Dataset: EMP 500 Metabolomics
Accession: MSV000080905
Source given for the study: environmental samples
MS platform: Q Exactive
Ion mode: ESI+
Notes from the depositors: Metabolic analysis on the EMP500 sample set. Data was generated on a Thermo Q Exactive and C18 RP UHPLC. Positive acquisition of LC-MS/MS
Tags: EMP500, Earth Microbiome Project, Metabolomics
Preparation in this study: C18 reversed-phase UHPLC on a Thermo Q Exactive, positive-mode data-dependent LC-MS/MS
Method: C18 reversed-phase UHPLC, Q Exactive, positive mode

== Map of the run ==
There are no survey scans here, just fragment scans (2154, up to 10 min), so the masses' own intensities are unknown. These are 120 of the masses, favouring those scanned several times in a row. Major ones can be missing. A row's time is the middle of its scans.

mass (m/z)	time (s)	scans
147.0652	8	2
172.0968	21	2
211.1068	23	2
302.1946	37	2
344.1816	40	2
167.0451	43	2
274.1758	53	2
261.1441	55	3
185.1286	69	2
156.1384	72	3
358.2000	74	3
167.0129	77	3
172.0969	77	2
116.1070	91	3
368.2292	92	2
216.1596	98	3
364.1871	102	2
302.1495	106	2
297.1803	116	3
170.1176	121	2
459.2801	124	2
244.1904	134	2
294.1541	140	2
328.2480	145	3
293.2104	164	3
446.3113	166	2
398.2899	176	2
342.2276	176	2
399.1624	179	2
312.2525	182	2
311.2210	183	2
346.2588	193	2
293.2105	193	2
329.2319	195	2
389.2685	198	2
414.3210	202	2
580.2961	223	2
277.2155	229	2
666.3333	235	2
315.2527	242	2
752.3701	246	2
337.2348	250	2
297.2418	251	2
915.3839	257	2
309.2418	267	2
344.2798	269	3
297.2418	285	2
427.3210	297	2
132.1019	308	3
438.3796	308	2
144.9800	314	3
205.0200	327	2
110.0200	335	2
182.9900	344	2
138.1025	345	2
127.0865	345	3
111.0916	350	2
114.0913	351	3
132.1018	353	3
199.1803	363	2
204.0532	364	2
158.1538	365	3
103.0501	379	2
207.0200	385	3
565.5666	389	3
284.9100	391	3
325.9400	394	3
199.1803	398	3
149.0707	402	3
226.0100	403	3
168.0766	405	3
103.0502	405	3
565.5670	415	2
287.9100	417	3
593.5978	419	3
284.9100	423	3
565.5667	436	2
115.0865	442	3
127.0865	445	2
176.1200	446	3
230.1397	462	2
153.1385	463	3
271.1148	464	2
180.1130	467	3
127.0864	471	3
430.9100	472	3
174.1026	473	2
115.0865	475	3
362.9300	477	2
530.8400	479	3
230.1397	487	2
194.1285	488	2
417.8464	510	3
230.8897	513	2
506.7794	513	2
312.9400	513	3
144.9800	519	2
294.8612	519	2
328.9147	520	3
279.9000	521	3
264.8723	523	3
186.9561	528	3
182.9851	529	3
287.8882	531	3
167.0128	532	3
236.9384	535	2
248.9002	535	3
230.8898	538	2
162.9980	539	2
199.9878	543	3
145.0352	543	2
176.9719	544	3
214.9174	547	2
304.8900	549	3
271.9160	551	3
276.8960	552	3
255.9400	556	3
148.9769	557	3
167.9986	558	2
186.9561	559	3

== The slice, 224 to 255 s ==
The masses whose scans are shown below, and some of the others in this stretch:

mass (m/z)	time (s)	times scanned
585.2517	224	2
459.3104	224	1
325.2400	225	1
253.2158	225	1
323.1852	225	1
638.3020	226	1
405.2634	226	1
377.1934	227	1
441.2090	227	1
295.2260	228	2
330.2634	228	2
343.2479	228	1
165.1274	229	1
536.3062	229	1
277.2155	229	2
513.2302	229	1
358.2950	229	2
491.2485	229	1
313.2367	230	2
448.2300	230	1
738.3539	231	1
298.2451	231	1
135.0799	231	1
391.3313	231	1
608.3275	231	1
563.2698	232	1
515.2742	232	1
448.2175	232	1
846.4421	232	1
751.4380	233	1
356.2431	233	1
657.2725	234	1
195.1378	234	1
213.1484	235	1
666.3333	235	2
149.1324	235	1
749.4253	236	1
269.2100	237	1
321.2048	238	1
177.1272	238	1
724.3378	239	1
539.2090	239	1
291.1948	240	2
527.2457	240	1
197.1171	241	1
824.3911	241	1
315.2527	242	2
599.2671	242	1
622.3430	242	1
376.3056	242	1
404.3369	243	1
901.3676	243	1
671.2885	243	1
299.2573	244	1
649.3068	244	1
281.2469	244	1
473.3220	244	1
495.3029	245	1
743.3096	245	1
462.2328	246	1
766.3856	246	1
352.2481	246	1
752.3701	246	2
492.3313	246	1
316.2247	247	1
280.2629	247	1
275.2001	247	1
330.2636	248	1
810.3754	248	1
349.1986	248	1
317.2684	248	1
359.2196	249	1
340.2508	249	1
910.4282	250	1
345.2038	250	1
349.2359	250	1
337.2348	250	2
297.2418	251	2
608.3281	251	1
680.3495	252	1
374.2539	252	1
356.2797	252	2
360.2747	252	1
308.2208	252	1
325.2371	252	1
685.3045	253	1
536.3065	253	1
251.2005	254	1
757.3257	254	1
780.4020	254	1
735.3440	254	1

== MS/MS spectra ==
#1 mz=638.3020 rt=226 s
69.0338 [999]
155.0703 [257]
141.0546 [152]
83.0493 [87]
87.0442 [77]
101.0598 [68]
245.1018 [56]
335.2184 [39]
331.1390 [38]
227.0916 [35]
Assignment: [M+NH4]+ of C28H44O15, probably CC(O)CC(=O)OC(C)CC(=O)OC(C)CC(=O)OC(C)CC(=O)OC(C)CC(=O)OC(C)CC(=O)OC(C)CC(=O)O. Likely class: Carboxylic acids and derivatives.
Candidates for C28H44O15 [M+NH4]+, with the chance of each:
- 0.74 CC(O)CC(=O)OC(C)CC(=O)OC(C)CC(=O)OC(C)CC(=O)OC(C)CC(=O)OC(C)CC(=O)OC(C)CC(=O)O
- 0.26 other
Peak formulas, by exact mass:
- 69.0338: C4H5O+
- 83.0493: C5H7O+
- 87.0442: C4H7O2+
- 101.0598: C5H9O2+
- 141.0546: C7H9O3+
- 155.0703: C8H11O3+
- 245.1018: C11H17O6+

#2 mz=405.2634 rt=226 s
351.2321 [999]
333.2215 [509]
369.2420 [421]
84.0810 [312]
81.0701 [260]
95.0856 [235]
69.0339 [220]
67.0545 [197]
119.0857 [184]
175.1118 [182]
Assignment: Precursor loses 2 H2O to 369.2420, 3 H2O to 351.2321. By mass alone: 119.0857 C9H11+, 95.0856 C7H11+, 84.0810 C5H10N+, 81.0701 C6H9+, 69.0339 C4H5O+, 67.0545 C5H7+. Formula: undetermined. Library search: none.

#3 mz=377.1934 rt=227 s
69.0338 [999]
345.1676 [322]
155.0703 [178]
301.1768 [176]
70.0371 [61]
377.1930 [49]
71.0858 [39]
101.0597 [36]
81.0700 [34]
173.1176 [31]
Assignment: Best ion formula, uncertain: C19H30NaO6+.
Peak formulas, by exact mass:
- 69.0338: C4H5O+
- 155.0703: C8H11O3+
- 301.1768: C17H26NaO3+
- 345.1676: C18H26NaO5+
- 377.1930: precursor

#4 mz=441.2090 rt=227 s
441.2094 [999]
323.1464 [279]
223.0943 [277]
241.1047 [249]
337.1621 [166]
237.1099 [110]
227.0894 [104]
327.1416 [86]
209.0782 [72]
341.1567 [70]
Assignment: Candidate ion formulas, none certain: C20H34NaO9+ 0.16. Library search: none.

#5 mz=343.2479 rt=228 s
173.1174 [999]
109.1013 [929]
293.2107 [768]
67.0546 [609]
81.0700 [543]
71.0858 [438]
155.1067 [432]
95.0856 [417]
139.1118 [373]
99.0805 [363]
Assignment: A weak lead: FA 18:2;O3 methyl ester, C19H34O5, [M+H]+.
Peak formulas, by exact mass:
- 67.0546: C5H7+
- 71.0858: C5H11+
- 81.0700: C6H9+
- 95.0856: C7H11+
- 99.0805: C6H11O+
- 109.1013: C8H13+
- 139.1118: C9H15O+
- 155.1067: C9H15O2+
- 173.1174: C9H17O3+
- 293.2107: C18H29O3+

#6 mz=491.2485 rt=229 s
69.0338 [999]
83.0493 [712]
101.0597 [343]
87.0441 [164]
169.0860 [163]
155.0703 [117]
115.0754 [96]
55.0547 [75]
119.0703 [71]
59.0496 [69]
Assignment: The ion is C23H39O11+. Likely class: Carboxylic acids and derivatives.
Peak formulas, by exact mass:
- 55.0547: C4H7+
- 59.0496: C3H7O+
- 69.0338: C4H5O+
- 83.0493: C5H7O+
- 87.0441: C4H7O2+
- 101.0597: C5H9O2+
- 115.0754: C6H11O2+
- 119.0703: C5H11O3+
- 155.0703: C8H11O3+
- 169.0860: C9H13O3+

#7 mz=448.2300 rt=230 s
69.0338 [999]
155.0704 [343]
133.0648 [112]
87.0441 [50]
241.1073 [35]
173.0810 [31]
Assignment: Best ion formula, uncertain: C24H34NO7+. This scan alone may not settle the call.
Peak formulas, by exact mass:
- 69.0338: C4H5O+
- 87.0441: C4H7O2+
- 133.0648: C9H9O+
- 155.0704: C8H11O3+

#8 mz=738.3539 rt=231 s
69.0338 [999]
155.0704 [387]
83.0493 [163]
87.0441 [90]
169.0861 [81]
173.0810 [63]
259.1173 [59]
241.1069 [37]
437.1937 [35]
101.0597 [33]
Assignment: Likely formula C33H52O17 ([M+NH4]+, ion C33H56NO17+). Likely class: Carboxylic acids and derivatives.
Candidates for C33H52O17 [M+NH4]+, with the chance of each:
- 0.20 COC(=O)CC(C)OC(=O)CC(C)OC(=O)CC(C)OC(=O)CC(C)OC(=O)CC(C)OC(=O)CC(C)OC(=O)CC(C)OC(=O)CC(C)O (in silico)
- 0.80 other
Peak formulas, by exact mass:
- 69.0338: C4H5O+
- 83.0493: C5H7O+
- 87.0441: C4H7O2+
- 155.0704: C8H11O3+
- 169.0861: C9H13O3+
- 173.0810: C8H13O4+
- 259.1173: C12H19O6+

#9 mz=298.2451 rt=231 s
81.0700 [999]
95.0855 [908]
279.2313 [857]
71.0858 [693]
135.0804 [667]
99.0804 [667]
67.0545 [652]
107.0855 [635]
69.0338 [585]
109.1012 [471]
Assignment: Best ion formula, uncertain: C18H33O3+. The selected precursor is its M+1 isotope peak.

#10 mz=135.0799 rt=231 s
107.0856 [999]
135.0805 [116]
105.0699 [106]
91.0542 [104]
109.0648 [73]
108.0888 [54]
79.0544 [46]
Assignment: Likely formula C9H10O ([M+H]+, ion C9H11O+). Likely class: Benzene and substituted derivatives.
Candidates for C9H10O [M+H]+, with the chance of each:
- 0.15 3,4-Dimethylbenzaldehyde, Cc1ccc(C=O)cc1C
- 0.07 2,4-Dimethylbenzaldehyde, Cc1ccc(C=O)c(C)c1
- 0.04 3,5-Dimethylbenzaldehyde, Cc1cc(C)cc(C=O)c1
- 0.74 other
Peak formulas, by exact mass:
- 79.0544: C6H7+
- 91.0542: C7H7+
- 105.0699: C8H9+
- 107.0856: C8H11+
- 109.0648: C7H9O+
- 135.0805: precursor

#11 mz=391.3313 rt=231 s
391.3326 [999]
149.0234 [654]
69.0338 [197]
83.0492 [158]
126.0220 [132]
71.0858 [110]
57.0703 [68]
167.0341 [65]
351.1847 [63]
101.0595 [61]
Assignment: By mass alone: 83.0492 C5H7O+, 71.0858 C5H11+, 69.0338 C4H5O+, 57.0703 C4H9+. Formula: undetermined. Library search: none.

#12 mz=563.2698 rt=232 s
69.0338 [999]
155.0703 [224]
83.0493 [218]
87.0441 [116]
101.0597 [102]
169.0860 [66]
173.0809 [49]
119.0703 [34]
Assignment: Best ion formula, uncertain: C26H43O13+.
Peak formulas, by exact mass:
- 69.0338: C4H5O+
- 83.0493: C5H7O+
- 87.0441: C4H7O2+
- 101.0597: C5H9O2+
- 155.0703: C8H11O3+
- 169.0860: C9H13O3+
- 173.0809: C8H13O4+

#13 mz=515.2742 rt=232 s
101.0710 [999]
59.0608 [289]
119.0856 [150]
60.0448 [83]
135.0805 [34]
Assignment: By mass alone: 119.0856 C9H11+, 101.0710 C4H9N2O+, 60.0448 C2H6NO+, 59.0608 C2H7N2+. Candidate ion formulas, none certain: C28H39N2O7+ 0.48. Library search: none.

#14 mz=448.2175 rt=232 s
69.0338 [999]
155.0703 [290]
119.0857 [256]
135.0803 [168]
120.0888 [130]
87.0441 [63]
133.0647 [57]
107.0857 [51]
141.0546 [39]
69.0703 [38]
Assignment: Best ion formula, uncertain: C20H34NO10+.
Peak formulas, by exact mass:
- 69.0338: C4H5O+
- 87.0441: C4H7O2+
- 107.0857: C8H11+
- 119.0857: C9H11+
- 133.0647: C9H9O+
- 135.0803: C9H11O+
- 155.0703: C8H11O3+

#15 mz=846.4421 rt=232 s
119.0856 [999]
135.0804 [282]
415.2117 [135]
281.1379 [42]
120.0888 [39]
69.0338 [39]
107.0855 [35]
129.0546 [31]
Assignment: Best ion formula, uncertain: C48H64NO12+. Another ion of the same compound would help confirm this.
Peak formulas, by exact mass:
- 119.0856: C9H11+
- 135.0804: C9H11O+
- 281.1379: C15H21O5+
- 415.2117: C24H31O6+

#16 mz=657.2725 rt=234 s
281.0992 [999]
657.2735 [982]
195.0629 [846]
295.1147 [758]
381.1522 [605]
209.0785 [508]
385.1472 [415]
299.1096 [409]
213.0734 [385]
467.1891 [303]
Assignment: Likely formula C29H46O15 ([M+Na]+, ion C29H46NaO15+). Likely class: Carboxylic acids and derivatives.
Candidates for C29H46O15 [M+Na]+, with the chance of each:
- 0.18 COC(=O)CC(C)OC(=O)CC(C)OC(=O)CC(C)OC(=O)CC(C)OC(=O)CC(C)OC(=O)CC(C)OC(=O)CC(C)O (in silico)
- 0.82 other
Peak formulas, by exact mass:
- 195.0629: C8H12NaO4+
- 209.0785: C9H14NaO4+
- 213.0734: C8H14NaO5+
- 281.0992: C12H18NaO6+
- 295.1147: C13H20NaO6+
- 299.1096: C12H20NaO7+
- 381.1522: C17H26NaO8+
- 385.1472: C16H26NaO9+
- 657.2735: precursor

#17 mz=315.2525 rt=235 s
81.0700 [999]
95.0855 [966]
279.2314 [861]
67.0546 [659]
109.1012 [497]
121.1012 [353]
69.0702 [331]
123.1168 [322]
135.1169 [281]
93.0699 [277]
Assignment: A weak lead: FA 18:1;O2, C18H34O4, [M+H]+.
Peak formulas, by exact mass:
- 67.0546: C5H7+
- 69.0702: C5H9+
- 81.0700: C6H9+
- 93.0699: C7H9+
- 95.0855: C7H11+
- 109.1012: C8H13+
- 121.1012: C9H13+
- 123.1168: C9H15+
- 135.1169: C10H15+
- 279.2314: C18H31O2+

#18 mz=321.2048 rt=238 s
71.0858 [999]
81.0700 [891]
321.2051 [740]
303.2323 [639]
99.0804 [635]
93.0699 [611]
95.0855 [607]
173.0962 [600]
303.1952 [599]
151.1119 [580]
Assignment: The ion is C19H29O4+. This scan alone may not settle the call.
Peak formulas, by exact mass:
- 71.0858: C5H11+
- 81.0700: C6H9+
- 93.0699: C7H9+
- 95.0855: C7H11+
- 99.0804: C6H11O+
- 151.1119: C10H15O+
- 173.0962: C12H13O+
- 303.1952: C19H27O3+
- 321.2051: precursor

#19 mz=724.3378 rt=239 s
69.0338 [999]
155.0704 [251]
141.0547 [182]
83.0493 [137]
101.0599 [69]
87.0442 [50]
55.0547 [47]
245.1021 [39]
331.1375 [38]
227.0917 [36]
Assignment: Likely formula C32H50O17 ([M+NH4]+, ion C32H54NO17+). Likely class: Carboxylic acids and derivatives.
Candidates for C32H50O17 [M+NH4]+, with the chance of each:
- 0.23 CC(O)CC(=O)OC(C)CC(=O)OC(C)CC(=O)OC(C)CC(=O)OC(C)CC(=O)OC(C)CC(=O)OC(C)CC(=O)OC(C)CC(=O)O (in silico)
- 0.77 other
Peak formulas, by exact mass:
- 55.0547: C4H7+
- 69.0338: C4H5O+
- 83.0493: C5H7O+
- 87.0442: C4H7O2+
- 101.0599: C5H9O2+
- 141.0547: C7H9O3+
- 155.0704: C8H11O3+

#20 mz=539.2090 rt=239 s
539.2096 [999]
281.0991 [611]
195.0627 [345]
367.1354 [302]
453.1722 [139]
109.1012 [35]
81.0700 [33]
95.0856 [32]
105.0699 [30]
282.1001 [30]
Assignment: The ion is C24H36NaO12+.
Peak formulas, by exact mass:
- 81.0700: C6H9+
- 95.0856: C7H11+
- 105.0699: C8H9+
- 109.1012: C8H13+
- 195.0627: C8H12NaO4+
- 281.0991: C12H18NaO6+
- 367.1354: C16H24NaO8+
- 453.1722: C20H30NaO10+
- 539.2096: precursor

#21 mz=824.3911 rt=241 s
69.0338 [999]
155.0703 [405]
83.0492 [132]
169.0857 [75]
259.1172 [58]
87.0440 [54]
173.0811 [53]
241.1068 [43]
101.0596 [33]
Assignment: By mass alone: 155.0703 C8H11O3+, 87.0440 C4H7O2+, 83.0492 C5H7O+, 69.0338 C4H5O+. Formula: undetermined. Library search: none.

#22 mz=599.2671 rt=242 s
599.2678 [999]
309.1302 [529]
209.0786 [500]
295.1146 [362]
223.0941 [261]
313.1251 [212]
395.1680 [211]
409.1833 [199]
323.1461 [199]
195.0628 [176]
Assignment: Likely formula C27H44O13 ([M+Na]+, ion C27H44NaO13+).
Peak formulas, by exact mass:
- 195.0628: C8H12NaO4+
- 209.0786: C9H14NaO4+
- 223.0941: C10H16NaO4+
- 295.1146: C13H20NaO6+
- 309.1302: C14H22NaO6+
- 313.1251: C13H22NaO7+
- 323.1461: C15H24NaO6+
- 395.1680: C18H28NaO8+
- 409.1833: C19H30NaO8+
- 599.2678: precursor

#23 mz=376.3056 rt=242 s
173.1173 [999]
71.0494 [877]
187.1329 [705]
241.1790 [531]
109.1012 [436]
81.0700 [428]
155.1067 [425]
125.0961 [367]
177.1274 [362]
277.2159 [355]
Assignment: Likely formula C20H38O5 ([M+NH4]+, ion C20H42NO5+). Likely class: Fatty Acyls.
Peak formulas, by exact mass:
- 71.0494: C4H7O+
- 81.0700: C6H9+
- 109.1012: C8H13+
- 125.0961: C8H13O+
- 155.1067: C9H15O2+
- 173.1173: C9H17O3+
- 177.1274: C12H17O+
- 187.1329: C10H19O3+
- 277.2159: C18H29O2+

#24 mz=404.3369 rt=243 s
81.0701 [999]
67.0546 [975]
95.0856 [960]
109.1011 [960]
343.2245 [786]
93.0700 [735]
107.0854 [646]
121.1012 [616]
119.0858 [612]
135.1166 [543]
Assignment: Likely formula C22H42O5 ([M+NH4]+, ion C22H46NO5+).
Peak formulas, by exact mass:
- 67.0546: C5H7+
- 81.0701: C6H9+
- 93.0700: C7H9+
- 95.0856: C7H11+
- 107.0854: C8H11+
- 109.1011: C8H13+
- 119.0858: C9H11+
- 121.1012: C9H13+
- 135.1166: C10H15+

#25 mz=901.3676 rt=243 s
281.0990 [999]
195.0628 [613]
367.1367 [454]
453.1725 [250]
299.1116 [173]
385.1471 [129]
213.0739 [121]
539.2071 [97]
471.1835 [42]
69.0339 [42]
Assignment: [M+Na]+ of C40H62O21, probably CC(O)CC(=O)OC(C)CC(=O)OC(C)CC(=O)OC(C)CC(=O)OC(C)CC(=O)OC(C)CC(=O)OC(C)CC(=O)OC(C)CC(=O)OC(C)CC(=O)OC(C)CC(=O)O. Likely class: Carboxylic acids and derivatives.
Candidates for C40H62O21 [M+Na]+, with the chance of each:
- 0.76 CC(O)CC(=O)OC(C)CC(=O)OC(C)CC(=O)OC(C)CC(=O)OC(C)CC(=O)OC(C)CC(=O)OC(C)CC(=O)OC(C)CC(=O)OC(C)CC(=O)OC(C)CC(=O)O
- 0.24 other
Peak formulas, by exact mass:
- 69.0339: C4H5O+
- 195.0628: C8H12NaO4+
- 213.0739: C8H14NaO5+
- 281.0990: C12H18NaO6+
- 367.1367: C16H24NaO8+
- 385.1471: C16H26NaO9+
- 453.1725: C20H30NaO10+
- 471.1835: C20H32NaO11+

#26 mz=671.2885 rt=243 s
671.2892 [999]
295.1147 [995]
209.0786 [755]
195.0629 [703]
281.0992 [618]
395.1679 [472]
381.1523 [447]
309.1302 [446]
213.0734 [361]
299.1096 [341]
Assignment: Likely formula C30H48O15 ([M+Na]+, ion C30H48NaO15+). Likely class: Carboxylic acids and derivatives.
Peak formulas, by exact mass:
- 195.0629: C8H12NaO4+
- 209.0786: C9H14NaO4+
- 213.0734: C8H14NaO5+
- 281.0992: C12H18NaO6+
- 295.1147: C13H20NaO6+
- 299.1096: C12H20NaO7+
- 309.1302: C14H22NaO6+
- 381.1523: C17H26NaO8+
- 395.1679: C18H28NaO8+
- 671.2892: precursor

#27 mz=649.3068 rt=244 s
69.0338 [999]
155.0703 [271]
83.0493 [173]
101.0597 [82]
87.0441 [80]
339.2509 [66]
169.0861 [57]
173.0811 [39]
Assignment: Appears at about the same time as scan 26, and the two masses fit one molecule, C30H48O15, as [M+Na]+ there and [M+H]+ here. That would make the ion C30H49O15+.
Peak formulas, by exact mass:
- 69.0338: C4H5O+
- 83.0493: C5H7O+
- 87.0441: C4H7O2+
- 101.0597: C5H9O2+
- 155.0703: C8H11O3+
- 169.0861: C9H13O3+

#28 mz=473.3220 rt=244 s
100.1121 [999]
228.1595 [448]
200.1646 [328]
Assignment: The ion is C24H45N2O7+. Likely class: Peptidomimetics.
Peak formulas, by exact mass:
- 100.1121: C6H14N+
- 200.1646: C11H22NO2+
- 228.1595: C12H22NO3+

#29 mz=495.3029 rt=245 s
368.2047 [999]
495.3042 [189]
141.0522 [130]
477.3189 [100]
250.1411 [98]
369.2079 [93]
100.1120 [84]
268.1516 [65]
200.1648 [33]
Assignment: Likely formula C24H44N2O7 ([M+Na]+, ion C24H44N2NaO7+). Likely class: Peptidomimetics.
Peak formulas, by exact mass:
- 100.1120: C6H14N+
- 141.0522: C5H10NaO3+
- 250.1411: C12H21NNaO3+
- 268.1516: C12H23NNaO4+
- 368.2047: C17H31NNaO6+
- 495.3042: precursor

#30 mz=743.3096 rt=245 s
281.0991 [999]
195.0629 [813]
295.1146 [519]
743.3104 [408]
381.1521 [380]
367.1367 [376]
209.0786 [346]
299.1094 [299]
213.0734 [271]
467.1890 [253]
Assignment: Likely formula C33H52O17 ([M+Na]+, ion C33H52NaO17+). Likely class: Carboxylic acids and derivatives.
Candidates for C33H52O17 [M+Na]+, with the chance of each:
- 0.16 COC(=O)CC(C)OC(=O)CC(C)OC(=O)CC(C)OC(=O)CC(C)OC(=O)CC(C)OC(=O)CC(C)OC(=O)CC(C)OC(=O)CC(C)O (in silico)
- 0.84 other
Peak formulas, by exact mass:
- 195.0629: C8H12NaO4+
- 209.0786: C9H14NaO4+
- 213.0734: C8H14NaO5+
- 281.0991: C12H18NaO6+
- 295.1146: C13H20NaO6+
- 299.1094: C12H20NaO7+
- 367.1367: C16H24NaO8+
- 381.1521: C17H26NaO8+
- 743.3104: precursor

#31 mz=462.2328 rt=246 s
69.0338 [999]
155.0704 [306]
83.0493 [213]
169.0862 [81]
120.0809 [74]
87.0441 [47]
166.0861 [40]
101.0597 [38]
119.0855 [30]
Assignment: Best ion formula, uncertain: C21H36NO10+. The call may need more than this one scan.
Peak formulas, by exact mass:
- 69.0338: C4H5O+
- 83.0493: C5H7O+
- 87.0441: C4H7O2+
- 155.0704: C8H11O3+
- 169.0862: C9H13O3+

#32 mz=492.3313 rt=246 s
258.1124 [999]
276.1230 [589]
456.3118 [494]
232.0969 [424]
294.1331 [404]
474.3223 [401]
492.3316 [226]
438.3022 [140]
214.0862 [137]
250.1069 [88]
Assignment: Tentatively Mortieridinone, CCC(C)CC(C)C=C(C)C1OC(c2c(O)c(C3(O)CCC(O)CC3O)cn(C)c2=O)CCC1C (C28H45NO6, [M+H]+). Likely class: Prenol lipids.
Candidates for C28H45NO6 [M+H]+, with the chance of each:
- 0.69 Mortieridinone, CCC(C)CC(C)C=C(C)C1OC(c2c(O)c(C3(O)CCC(O)CC3O)cn(C)c2=O)CCC1C
- 0.31 other
Peak formulas, by exact mass:
- 214.0862: C13H12NO2+
- 232.0969: C13H14NO3+
- 250.1069: C13H16NO4+
- 258.1124: C15H16NO3+
- 276.1230: C15H18NO4+
- 294.1331: C15H20NO5+
- 438.3022: C28H40NO3+
- 456.3118: C28H42NO4+
- 474.3223: C28H44NO5+
- 492.3316: precursor

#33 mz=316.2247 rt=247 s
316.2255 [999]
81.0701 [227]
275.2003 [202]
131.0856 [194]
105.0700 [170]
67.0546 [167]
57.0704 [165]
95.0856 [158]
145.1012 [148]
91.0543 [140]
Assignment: The ion is C18H31NNaO2+. Another ion of the same compound would help confirm this.
Peak formulas, by exact mass:
- 57.0704: C4H9+
- 67.0546: C5H7+
- 81.0701: C6H9+
- 91.0543: C7H7+
- 95.0856: C7H11+
- 105.0700: C8H9+
- 131.0856: C10H11+
- 145.1012: C11H13+
- 275.2003: C18H27O2+
- 316.2255: precursor

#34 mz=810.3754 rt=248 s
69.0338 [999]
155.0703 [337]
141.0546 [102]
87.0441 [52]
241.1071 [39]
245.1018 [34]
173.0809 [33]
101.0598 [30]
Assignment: [M+NH4]+ of C36H56O19, probably CC(O)CC(=O)OC(C)CC(=O)OC(C)CC(=O)OC(C)CC(=O)OC(C)CC(=O)OC(C)CC(=O)OC(C)CC(=O)OC(C)CC(=O)OC(C)CC(=O)O. Likely class: Carboxylic acids and derivatives.
Candidates for C36H56O19 [M+NH4]+, with the chance of each:
- 0.71 CC(O)CC(=O)OC(C)CC(=O)OC(C)CC(=O)OC(C)CC(=O)OC(C)CC(=O)OC(C)CC(=O)OC(C)CC(=O)OC(C)CC(=O)OC(C)CC(=O)O
- 0.29 other
Peak formulas, by exact mass:
- 69.0338: C4H5O+
- 87.0441: C4H7O2+
- 141.0546: C7H9O3+
- 155.0703: C8H11O3+

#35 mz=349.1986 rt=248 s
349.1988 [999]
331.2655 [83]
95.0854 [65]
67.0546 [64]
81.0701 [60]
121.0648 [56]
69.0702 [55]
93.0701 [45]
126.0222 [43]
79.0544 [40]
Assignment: By mass alone: 95.0854 C7H11+, 93.0701 C7H9+, 81.0701 C6H9+, 79.0544 C6H7+, 69.0702 C5H9+, 67.0546 C5H7+. Formula: undetermined. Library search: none.

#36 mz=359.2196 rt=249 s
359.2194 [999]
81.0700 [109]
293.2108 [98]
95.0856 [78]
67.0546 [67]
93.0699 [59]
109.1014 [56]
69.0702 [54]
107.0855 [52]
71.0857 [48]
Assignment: Likely formula C20H32O4 ([M+Na]+, ion C20H32NaO4+).
Peak formulas, by exact mass:
- 67.0546: C5H7+
- 69.0702: C5H9+
- 71.0857: C5H11+
- 81.0700: C6H9+
- 93.0699: C7H9+
- 95.0856: C7H11+
- 107.0855: C8H11+
- 109.1014: C8H13+
- 293.2108: C18H29O3+
- 359.2194: precursor

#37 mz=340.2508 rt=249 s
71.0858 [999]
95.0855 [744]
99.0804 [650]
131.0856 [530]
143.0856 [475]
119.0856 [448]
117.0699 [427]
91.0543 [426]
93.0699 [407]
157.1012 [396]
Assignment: By mass alone: 131.0856 C10H11+, 119.0856 C9H11+, 117.0699 C9H9+, 95.0855 C7H11+, 93.0699 C7H9+, 91.0543 C7H7+, 71.0858 C5H11+. Formula: undetermined. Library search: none.

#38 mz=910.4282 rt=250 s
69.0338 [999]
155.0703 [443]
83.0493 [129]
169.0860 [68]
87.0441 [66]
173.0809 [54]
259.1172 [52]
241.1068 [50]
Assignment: By mass alone: 155.0703 C8H11O3+, 87.0441 C4H7O2+, 83.0493 C5H7O+, 69.0338 C4H5O+. Formula: undetermined. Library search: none.

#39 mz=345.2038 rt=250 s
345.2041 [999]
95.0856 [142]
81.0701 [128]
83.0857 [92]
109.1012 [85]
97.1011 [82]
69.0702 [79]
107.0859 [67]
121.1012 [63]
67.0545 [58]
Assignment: Best ion formula, uncertain: C21H29O4+. This scan alone may not settle the call.
Peak formulas, by exact mass:
- 67.0545: C5H7+
- 69.0702: C5H9+
- 81.0701: C6H9+
- 83.0857: C6H11+
- 95.0856: C7H11+
- 97.1011: C7H13+
- 107.0859: C8H11+
- 109.1012: C8H13+
- 121.1012: C9H13+
- 345.2041: precursor

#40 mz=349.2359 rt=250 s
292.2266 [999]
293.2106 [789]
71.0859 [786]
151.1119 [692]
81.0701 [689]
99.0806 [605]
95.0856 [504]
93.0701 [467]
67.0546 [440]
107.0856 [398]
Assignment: The ion is C21H33O4+. This scan alone may not settle the call.
Peak formulas, by exact mass:
- 67.0546: C5H7+
- 71.0859: C5H11+
- 81.0701: C6H9+
- 93.0701: C7H9+
- 95.0856: C7H11+
- 99.0806: C6H11O+
- 107.0856: C8H11+
- 151.1119: C10H15O+
- 293.2106: C18H29O3+

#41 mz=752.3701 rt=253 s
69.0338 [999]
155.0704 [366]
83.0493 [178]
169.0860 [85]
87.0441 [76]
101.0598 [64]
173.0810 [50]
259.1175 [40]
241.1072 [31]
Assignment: Likely formula C34H54O17 ([M+NH4]+, ion C34H58NO17+). Likely class: Carboxylic acids and derivatives.
Candidates for C34H54O17 [M+NH4]+, with the chance of each:
- 0.21 CCOC(=O)CC(C)OC(=O)CC(C)OC(=O)CC(C)OC(=O)CC(C)OC(=O)CC(C)OC(=O)CC(C)OC(=O)CC(C)OC(=O)CC(C)O (in silico)
- 0.79 other
Peak formulas, by exact mass:
- 69.0338: C4H5O+
- 83.0493: C5H7O+
- 87.0441: C4H7O2+
- 101.0598: C5H9O2+
- 155.0704: C8H11O3+
- 169.0860: C9H13O3+
- 173.0810: C8H13O4+

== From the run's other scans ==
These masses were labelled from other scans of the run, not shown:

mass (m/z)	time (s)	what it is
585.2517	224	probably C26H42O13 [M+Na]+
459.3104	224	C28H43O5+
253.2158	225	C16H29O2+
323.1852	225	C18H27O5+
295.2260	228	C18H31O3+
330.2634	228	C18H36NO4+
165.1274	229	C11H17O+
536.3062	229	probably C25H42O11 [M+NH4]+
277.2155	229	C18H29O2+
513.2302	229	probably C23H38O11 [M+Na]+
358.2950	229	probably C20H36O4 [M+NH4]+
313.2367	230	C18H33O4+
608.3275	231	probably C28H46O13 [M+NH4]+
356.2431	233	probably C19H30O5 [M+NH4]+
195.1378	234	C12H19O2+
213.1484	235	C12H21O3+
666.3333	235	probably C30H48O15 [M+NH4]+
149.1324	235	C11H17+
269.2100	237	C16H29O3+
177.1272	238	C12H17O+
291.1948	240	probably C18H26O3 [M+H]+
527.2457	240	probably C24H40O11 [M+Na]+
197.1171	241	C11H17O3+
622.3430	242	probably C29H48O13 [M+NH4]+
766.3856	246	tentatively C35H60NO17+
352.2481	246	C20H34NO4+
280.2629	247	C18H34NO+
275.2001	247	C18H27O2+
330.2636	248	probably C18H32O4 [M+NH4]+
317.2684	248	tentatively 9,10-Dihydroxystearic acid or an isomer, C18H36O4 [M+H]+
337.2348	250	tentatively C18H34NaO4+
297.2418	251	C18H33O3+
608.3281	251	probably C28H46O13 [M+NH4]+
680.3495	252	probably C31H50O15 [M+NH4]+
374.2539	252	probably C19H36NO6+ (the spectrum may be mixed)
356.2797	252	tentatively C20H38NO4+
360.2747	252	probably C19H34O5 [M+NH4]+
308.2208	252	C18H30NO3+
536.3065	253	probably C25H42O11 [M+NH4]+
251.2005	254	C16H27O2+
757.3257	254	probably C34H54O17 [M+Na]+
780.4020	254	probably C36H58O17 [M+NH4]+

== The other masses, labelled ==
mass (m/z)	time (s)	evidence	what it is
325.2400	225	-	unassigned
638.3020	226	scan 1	likely CC(O)CC(=O)OC(C)CC(=O)OC(C)CC(=O)OC(C)CC(=O)OC(C)CC(=O)OC(C)CC(=O)OC(C)CC(=O)O, C28H44O15 [M+NH4]+, usually a lab contaminant
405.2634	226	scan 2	unassigned
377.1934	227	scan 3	tentatively C19H30NaO6+
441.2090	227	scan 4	unassigned
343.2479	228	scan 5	tentatively FA 18:2;O3 methyl ester, C19H34O5 [M+H]+
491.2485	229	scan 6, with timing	probably [M+H]+ of the molecule that gives 513.2302 (C23H38O11)
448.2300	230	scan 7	tentatively C24H34NO7+
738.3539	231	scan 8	probably C33H52O17 [M+NH4]+
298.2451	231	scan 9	perhaps an isotope peak of C18H33O3+
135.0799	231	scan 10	probably C9H10O [M+H]+
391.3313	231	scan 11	unassigned
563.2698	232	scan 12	tentatively C26H43O13+
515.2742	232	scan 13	unassigned
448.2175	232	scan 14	tentatively C20H34NO10+
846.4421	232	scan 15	tentatively C48H64NO12+
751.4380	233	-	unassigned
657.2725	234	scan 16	probably C29H46O15 [M+Na]+
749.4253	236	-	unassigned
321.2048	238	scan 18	probably C19H29O4+
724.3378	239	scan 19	probably C32H50O17 [M+NH4]+
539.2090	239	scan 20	C24H36NaO12+
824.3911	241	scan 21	unassigned
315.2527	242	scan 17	tentatively FA 18:1;O2, C18H34O4 [M+H]+
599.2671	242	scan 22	probably C27H44O13 [M+Na]+
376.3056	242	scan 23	probably C20H38O5 [M+NH4]+
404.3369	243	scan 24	probably C22H42O5 [M+NH4]+
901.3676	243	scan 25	likely CC(O)CC(=O)OC(C)CC(=O)OC(C)CC(=O)OC(C)CC(=O)OC(C)CC(=O)OC(C)CC(=O)OC(C)CC(=O)OC(C)CC(=O)OC(C)CC(=O)OC(C)CC(=O)O, C40H62O21 [M+Na]+
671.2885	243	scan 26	probably C30H48O15 [M+Na]+
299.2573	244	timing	probably [M+H-H2O]+ of the molecule that gives 317.2684 (tentatively 9,10-Dihydroxystearic acid or an isomer)
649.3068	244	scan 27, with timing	probably [M+H]+ of the molecule that gives 671.2885 (C30H48O15)
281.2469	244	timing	probably [M+H-2H2O]+ of the molecule that gives 317.2684 (tentatively 9,10-Dihydroxystearic acid or an isomer)
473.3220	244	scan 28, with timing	probably [M+H]+ of the molecule that gives 495.3029 (C24H44N2O7)
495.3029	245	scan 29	probably C24H44N2O7 [M+Na]+
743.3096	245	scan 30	probably C33H52O17 [M+Na]+
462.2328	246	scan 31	tentatively C21H36NO10+
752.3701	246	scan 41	probably C34H54O17 [M+NH4]+
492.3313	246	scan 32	tentatively Mortieridinone, C28H45NO6 [M+H]+
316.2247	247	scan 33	probably C18H31NNaO2+
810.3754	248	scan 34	likely CC(O)CC(=O)OC(C)CC(=O)OC(C)CC(=O)OC(C)CC(=O)OC(C)CC(=O)OC(C)CC(=O)OC(C)CC(=O)OC(C)CC(=O)OC(C)CC(=O)O, C36H56O19 [M+NH4]+, usually a lab contaminant
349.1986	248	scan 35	unassigned
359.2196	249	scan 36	probably C20H32O4 [M+Na]+
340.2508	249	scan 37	unassigned
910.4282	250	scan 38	unassigned
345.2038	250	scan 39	tentatively C21H29O4+
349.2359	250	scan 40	probably C21H33O4+
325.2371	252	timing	probably [M+H-H2O]+ of the molecule that gives 360.2747 (C19H34O5)
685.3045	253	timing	probably [M+Na]+ of the molecule that gives 680.3495 (C31H50O15)
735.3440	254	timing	probably [M+H]+ of the molecule that gives 757.3257 (C34H54O17)

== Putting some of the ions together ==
- At 229 s, 2 masses probably come from one molecule, C23H38O11: 513.2302 [M+Na]+ and 491.2485 [M+H]+.
- At 243 s, 2 masses probably come from one molecule, C30H48O15: 671.2885 [M+Na]+ and 649.3068 [M+H]+.
- At 245 s, 2 masses probably come from one molecule, C24H44N2O7: 495.3029 [M+Na]+ and 473.3220 [M+H]+.
- At 248 s, 3 masses probably come from one molecule, tentatively 9,10-Dihydroxystearic acid or an isomer (C18H36O4): 317.2684 [M+H]+, 299.2573 [M+H-H2O]+ and 281.2469 [M+H-2H2O]+.
- At 252 s, 2 masses probably come from one molecule, C31H50O15: 680.3495 [M+NH4]+ and 685.3045 [M+Na]+.
- At 252 s, 2 masses probably come from one molecule, C19H34O5: 360.2747 [M+NH4]+ and 325.2371 [M+H-H2O]+.
- At 254 s, 2 masses probably come from one molecule, C34H54O17: 757.3257 [M+Na]+ and 735.3440 [M+H]+.